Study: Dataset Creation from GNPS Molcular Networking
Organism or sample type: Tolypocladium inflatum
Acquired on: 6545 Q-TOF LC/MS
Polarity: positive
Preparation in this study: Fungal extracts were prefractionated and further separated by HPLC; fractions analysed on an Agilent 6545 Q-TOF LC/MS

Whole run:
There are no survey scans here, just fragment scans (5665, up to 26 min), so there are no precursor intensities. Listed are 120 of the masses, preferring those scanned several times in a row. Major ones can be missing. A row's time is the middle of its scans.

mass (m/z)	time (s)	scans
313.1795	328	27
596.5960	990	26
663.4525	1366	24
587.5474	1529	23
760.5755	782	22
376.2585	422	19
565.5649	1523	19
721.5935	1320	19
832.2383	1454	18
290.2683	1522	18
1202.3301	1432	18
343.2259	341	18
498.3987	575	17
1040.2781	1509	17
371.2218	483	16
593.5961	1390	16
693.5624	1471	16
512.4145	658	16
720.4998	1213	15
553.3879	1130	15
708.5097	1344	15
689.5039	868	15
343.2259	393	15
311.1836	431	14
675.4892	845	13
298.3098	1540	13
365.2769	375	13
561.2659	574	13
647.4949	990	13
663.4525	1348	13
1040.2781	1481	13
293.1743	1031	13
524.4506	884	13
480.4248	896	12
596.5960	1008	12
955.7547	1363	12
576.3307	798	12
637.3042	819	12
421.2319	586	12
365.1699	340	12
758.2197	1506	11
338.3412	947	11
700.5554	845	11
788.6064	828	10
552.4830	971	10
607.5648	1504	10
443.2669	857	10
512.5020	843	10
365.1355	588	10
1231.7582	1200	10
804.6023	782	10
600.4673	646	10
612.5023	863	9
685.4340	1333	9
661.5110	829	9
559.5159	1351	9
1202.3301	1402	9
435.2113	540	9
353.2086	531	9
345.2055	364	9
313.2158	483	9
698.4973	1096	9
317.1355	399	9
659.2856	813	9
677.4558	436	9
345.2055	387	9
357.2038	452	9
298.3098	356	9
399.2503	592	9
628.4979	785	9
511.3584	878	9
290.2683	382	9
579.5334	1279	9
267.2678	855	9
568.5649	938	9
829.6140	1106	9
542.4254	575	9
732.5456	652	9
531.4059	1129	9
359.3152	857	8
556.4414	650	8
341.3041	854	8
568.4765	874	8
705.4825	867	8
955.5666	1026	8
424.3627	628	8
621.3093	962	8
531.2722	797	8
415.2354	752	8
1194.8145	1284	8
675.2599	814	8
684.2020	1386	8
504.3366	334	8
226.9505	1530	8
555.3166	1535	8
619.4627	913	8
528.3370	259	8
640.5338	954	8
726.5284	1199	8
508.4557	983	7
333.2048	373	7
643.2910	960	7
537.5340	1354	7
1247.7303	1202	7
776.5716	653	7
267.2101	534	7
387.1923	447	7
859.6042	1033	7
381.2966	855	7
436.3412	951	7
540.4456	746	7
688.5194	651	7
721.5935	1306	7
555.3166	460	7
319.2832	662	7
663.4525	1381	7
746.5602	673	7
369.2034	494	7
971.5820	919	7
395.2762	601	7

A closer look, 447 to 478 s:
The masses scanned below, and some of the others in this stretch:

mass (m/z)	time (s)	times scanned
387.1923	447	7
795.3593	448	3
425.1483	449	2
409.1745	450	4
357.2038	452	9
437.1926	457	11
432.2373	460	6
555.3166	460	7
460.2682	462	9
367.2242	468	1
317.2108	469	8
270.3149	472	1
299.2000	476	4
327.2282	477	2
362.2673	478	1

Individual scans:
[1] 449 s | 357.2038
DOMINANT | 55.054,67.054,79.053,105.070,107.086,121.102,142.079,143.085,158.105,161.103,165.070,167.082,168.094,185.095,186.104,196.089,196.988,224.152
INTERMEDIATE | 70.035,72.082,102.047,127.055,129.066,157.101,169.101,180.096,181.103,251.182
Best ion formula, uncertain: C20H30NaO4+. (p = 0.66).
Peak assignments:
55.054 = C4H7+
67.054 = C5H7+
102.047 = C8H6+•
105.070 = C8H9+
107.086 = C8H11+
127.055 = C10H7+
143.085 = C11H11+
157.101 = C12H13+
165.070 = C13H9+
168.094 = C13H12+•
169.101 = C13H13+
185.095 = C13H13O+
186.104 = C13H14O+•
196.089 = C14H12O+•

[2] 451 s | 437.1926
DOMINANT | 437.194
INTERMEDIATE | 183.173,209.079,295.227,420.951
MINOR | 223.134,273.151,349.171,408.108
Best ion formula, uncertain: C24H30NaO6+. A better scan would help confirm this.

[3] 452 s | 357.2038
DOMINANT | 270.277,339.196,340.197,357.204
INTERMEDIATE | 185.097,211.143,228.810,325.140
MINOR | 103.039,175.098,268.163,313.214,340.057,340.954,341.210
Best ion formula, uncertain: C20H30NaO4+.

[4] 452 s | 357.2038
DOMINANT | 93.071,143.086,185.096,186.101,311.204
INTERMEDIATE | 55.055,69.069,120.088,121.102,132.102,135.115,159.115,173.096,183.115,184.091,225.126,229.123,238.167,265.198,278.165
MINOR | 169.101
Ion C20H30NaO4+, likely [M+Na]+ of C20H30O4; structure open. A better scan would help confirm this. (p = 0.78).
Peak assignments:
55.055 = C4H7+
69.069 = C5H9+
93.071 = C7H9+
121.102 = C9H13+
143.086 = C11H11+
169.101 = C13H13+
173.096 = C12H13O+
185.096 = C13H13O+
225.126 = C14H18NaO+
229.123 = C15H17O2+

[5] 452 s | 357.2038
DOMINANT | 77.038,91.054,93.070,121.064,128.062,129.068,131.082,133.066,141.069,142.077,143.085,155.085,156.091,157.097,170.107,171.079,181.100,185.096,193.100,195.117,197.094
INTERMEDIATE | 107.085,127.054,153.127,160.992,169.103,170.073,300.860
Ion C20H30NaO4+, likely [M+Na]+ of C20H30O4; structure open. A better scan would help confirm this. (p = 0.78).
Peak assignments:
77.038 = C6H5+
91.054 = C7H7+
93.070 = C7H9+
107.085 = C8H11+
121.064 = C8H9O+
127.054 = C10H7+
128.062 = C10H8+•
141.069 = C11H9+
142.077 = C11H10+•
143.085 = C11H11+
153.127 = C10H17O+
155.085 = C12H11+
170.073 = C12H10O+•
171.079 = C10H12NaO+
185.096 = C13H13O+
193.100 = C15H13+
195.117 = C15H15+
197.094 = C12H14NaO+

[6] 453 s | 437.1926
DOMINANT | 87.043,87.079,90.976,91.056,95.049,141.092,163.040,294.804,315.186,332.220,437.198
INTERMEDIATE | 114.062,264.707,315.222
By mass alone: 141.092 C8H13O2+, 87.043 C4H7O2+. No confident formula. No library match.

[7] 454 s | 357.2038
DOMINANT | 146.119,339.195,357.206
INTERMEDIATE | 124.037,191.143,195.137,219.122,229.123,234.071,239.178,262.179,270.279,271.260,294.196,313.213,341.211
Best ion formula, uncertain: C20H30NaO4+. A better scan would help confirm this.

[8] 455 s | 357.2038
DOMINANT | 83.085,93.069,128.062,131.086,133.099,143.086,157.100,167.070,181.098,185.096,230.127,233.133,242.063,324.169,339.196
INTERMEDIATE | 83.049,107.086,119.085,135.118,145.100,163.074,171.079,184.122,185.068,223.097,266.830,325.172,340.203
[M+Na]+ of C20H30O4; best candidate, uncertain: delta-12-PGJ2 (LMFA03010020), CCCCCC(O)CC=C1C(=O)C=CC1CC=CCCCC(=O)O. (p = 0.56).
Ranked candidates for C20H30O4 [M+Na]+:
delta-12-PGJ2 (LMFA03010020), CCCCCC(O)CC=C1C(=O)C=CC1CC=CCCCC(=O)O (0.56)
none of these (0.44)
Peak assignments:
83.049 = C5H7O+
83.085 = C6H11+
93.069 = C7H9+
107.086 = C8H11+
119.085 = C9H11+
128.062 = C10H8+•
131.086 = C10H11+
143.086 = C11H11+
145.100 = C11H13+
157.100 = C12H13+
167.070 = C9H11O3+
171.079 = C12H11O+
185.096 = C13H13O+
223.097 = C12H15O4+
230.127 = C13H19NaO2+•
233.133 = C18H17+

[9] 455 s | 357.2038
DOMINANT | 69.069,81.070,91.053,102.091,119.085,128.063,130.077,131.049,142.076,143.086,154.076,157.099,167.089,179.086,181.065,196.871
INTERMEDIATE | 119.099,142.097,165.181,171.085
Best ion formula, uncertain: C20H30NaO4+. A better scan would help confirm this. (p = 0.80).
Peak assignments:
69.069 = C5H9+
81.070 = C6H9+
91.053 = C7H7+
119.085 = C9H11+
128.063 = C10H8+•
130.077 = C10H10+•
131.049 = C9H7O+
143.086 = C11H11+
179.086 = C14H11+
181.065 = C13H9O+

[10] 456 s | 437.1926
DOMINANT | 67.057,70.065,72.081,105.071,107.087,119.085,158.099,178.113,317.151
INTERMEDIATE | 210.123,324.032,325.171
By mass alone: 119.085 C9H11+, 72.081 C4H10N+, 70.065 C4H8N+. Often a marker: 70.065 (proline immonium); isomers are possible. No confident formula. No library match.

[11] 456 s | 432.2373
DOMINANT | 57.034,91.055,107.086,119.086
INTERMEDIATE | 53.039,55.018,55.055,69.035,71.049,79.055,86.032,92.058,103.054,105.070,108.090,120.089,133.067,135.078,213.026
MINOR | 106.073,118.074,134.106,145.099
Best ion formula, uncertain: C23H31N5NaO2+. (p = 0.57).
Peak assignments:
53.039 = C4H5+
55.018 = C3H3O+
57.034 = C3H5O+
71.049 = C4H7O+
91.055 = C7H7+
103.054 = C8H7+
105.070 = C8H9+
107.086 = C8H11+
119.086 = C9H11+
135.078 = C7H12NaO+

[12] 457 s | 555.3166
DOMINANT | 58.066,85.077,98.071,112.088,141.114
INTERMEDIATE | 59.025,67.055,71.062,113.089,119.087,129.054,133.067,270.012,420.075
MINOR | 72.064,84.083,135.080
By mass alone: 67.055 C5H7+, 58.066 C3H8N+. No confident formula. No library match.

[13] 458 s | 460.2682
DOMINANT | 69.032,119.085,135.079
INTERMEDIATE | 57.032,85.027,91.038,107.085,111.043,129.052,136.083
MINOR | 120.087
By mass alone: 119.085 C9H11+, 107.085 C8H11+, 91.038 C3H7O3+, 57.032 C3H5O+. No confident formula. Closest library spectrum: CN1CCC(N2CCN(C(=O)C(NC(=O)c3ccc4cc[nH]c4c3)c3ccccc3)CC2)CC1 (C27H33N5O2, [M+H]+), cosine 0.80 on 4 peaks; too weak to name it.

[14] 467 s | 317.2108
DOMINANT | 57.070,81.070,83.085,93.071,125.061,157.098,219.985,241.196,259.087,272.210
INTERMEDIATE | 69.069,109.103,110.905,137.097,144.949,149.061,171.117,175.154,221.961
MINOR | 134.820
Ion formula C20H29O3+; adduct and structure open. (p = 0.91).
Ranked candidates:
delta-12-PGJ2 (LMFA03010020), CCCCCC(O)CC=C1C(=O)C=CC1CC=CCCCC(=O)O as [M+H-H2O]+ (0.11)
CCC(=CCOc1ccc2c(c1)OCC2)CCC1OC1(C)CC as [M+H]+ (0.07)
CCC1(C)OC1CCC(C)=CCOc1ccc2c(c1)OC(C)C2 as [M+H]+ (0.04)
CCC1(C)OC1CCC(C)=CCOc1ccc2c(c1)OCC2C as [M+H]+ (0.04)
none of these (0.74)
Peak assignments:
57.070 = C4H9+
69.069 = C5H9+
81.070 = C6H9+
83.085 = C6H11+
93.071 = C7H9+
171.117 = C13H15+
241.196 = C18H25+ (C2H4O3 lost)

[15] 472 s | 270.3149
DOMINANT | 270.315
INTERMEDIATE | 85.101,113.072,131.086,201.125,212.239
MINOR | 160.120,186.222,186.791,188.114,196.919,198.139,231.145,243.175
Ion formula C18H40N+; adduct and structure open.

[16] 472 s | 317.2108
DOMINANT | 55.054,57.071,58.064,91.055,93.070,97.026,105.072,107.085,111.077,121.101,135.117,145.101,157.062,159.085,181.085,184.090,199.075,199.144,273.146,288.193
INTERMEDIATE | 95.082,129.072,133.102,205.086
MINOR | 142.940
Ion formula C20H29O3+; adduct and structure open. (p = 0.99).
Ranked candidates:
PGI2, CCCCCC(O)C=CC1C(O)CC2OC(=CCCCC(=O)O)CC21 as [M+H-2H2O]+ (0.23)
CC(O)CC(=O)OC1C(Cc2ccccc2)CC2CC1C2(C)C as [M+H]+ (0.03)
none of these (0.74)
Peak assignments:
55.054 = C4H7+
57.071 = C4H9+
91.055 = C7H7+
93.070 = C7H9+
107.085 = C8H11+
121.101 = C9H13+
135.117 = C10H15+
145.101 = C11H13+
181.085 = C10H13O3+
205.086 = C12H13O3+

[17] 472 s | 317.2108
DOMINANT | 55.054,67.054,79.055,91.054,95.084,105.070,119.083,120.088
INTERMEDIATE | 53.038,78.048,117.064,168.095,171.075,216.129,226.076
Ion formula C20H29O3+; adduct and structure open. (p = 0.99).
Ranked candidates for C20H32O5 [M+H-2H2O]+:
PGI2, CCCCCC(O)C=CC1C(O)CC2OC(=CCCCC(=O)O)CC21 (0.17)
Prostaglandin H2, CCCCCC(O)C=CC1C2CC(OO2)C1CC=CCCCC(=O)O (0.05)
PGD2 (LMFA03010004), CCCCCC(O)C=CC1C(=O)CC(O)C1CC=CCCCC(=O)O (0.04)
none of these (0.74)
Peak assignments:
53.038 = C4H5+
55.054 = C4H7+
67.054 = C5H7+
91.054 = C7H7+
105.070 = C8H9+

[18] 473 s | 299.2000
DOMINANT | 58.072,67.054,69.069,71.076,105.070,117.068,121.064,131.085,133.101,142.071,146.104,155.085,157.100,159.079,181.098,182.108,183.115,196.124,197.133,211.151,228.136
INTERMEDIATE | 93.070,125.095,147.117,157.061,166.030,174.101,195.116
Ion formula C20H27O2+; adduct and structure open. (p = 0.98).
Ranked candidates:
CC(C)(O)c1ccc2c(c1)CCC1C(C)(C(=O)O)CCCC21C as [M+H-H2O]+ (0.06)
CC(C)c1ccc2c(c1)C=CC1C(C)(C(=O)O)CCCC21C as [M+H]+ (0.03)
CC1(O)CCC2C3CCC4=CC(=O)CCC4(C)C34OC4CC21C as [M+H-H2O]+ (0.03)
none of these (0.88)
Peak assignments:
67.054 = C5H7+
69.069 = C5H9+
93.070 = C7H9+
105.070 = C8H9+
121.064 = C8H9O+
125.095 = C8H13O+
131.085 = C10H11+
133.101 = C10H13+
147.117 = C11H15+
155.085 = C12H11+
157.100 = C12H13+
159.079 = C11H11O+
182.108 = C14H14+•
195.116 = C15H15+
196.124 = C15H16+•
197.133 = C15H17+

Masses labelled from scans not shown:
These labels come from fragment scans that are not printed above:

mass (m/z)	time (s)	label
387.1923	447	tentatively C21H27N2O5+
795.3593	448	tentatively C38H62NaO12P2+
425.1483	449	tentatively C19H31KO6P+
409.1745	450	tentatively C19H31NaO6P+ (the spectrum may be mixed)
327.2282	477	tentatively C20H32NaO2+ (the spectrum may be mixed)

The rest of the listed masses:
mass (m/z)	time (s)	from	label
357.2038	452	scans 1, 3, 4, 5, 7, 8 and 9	tentatively delta-12-PGJ2 (LMFA03010020), C20H30O4 [M+Na]+
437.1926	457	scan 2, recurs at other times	tentatively C24H30NaO6+ (perhaps background, or a peak's tail)
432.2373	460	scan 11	tentatively C23H31N5NaO2+
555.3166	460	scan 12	unassigned
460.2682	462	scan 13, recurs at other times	unassigned (perhaps background, or a peak's tail)
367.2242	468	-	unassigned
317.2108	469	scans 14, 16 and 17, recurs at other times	C20H29O3+ (perhaps background, or a peak's tail)
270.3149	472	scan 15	probably C18H40N+
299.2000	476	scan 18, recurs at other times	C20H27O2+ (perhaps background, or a peak's tail)
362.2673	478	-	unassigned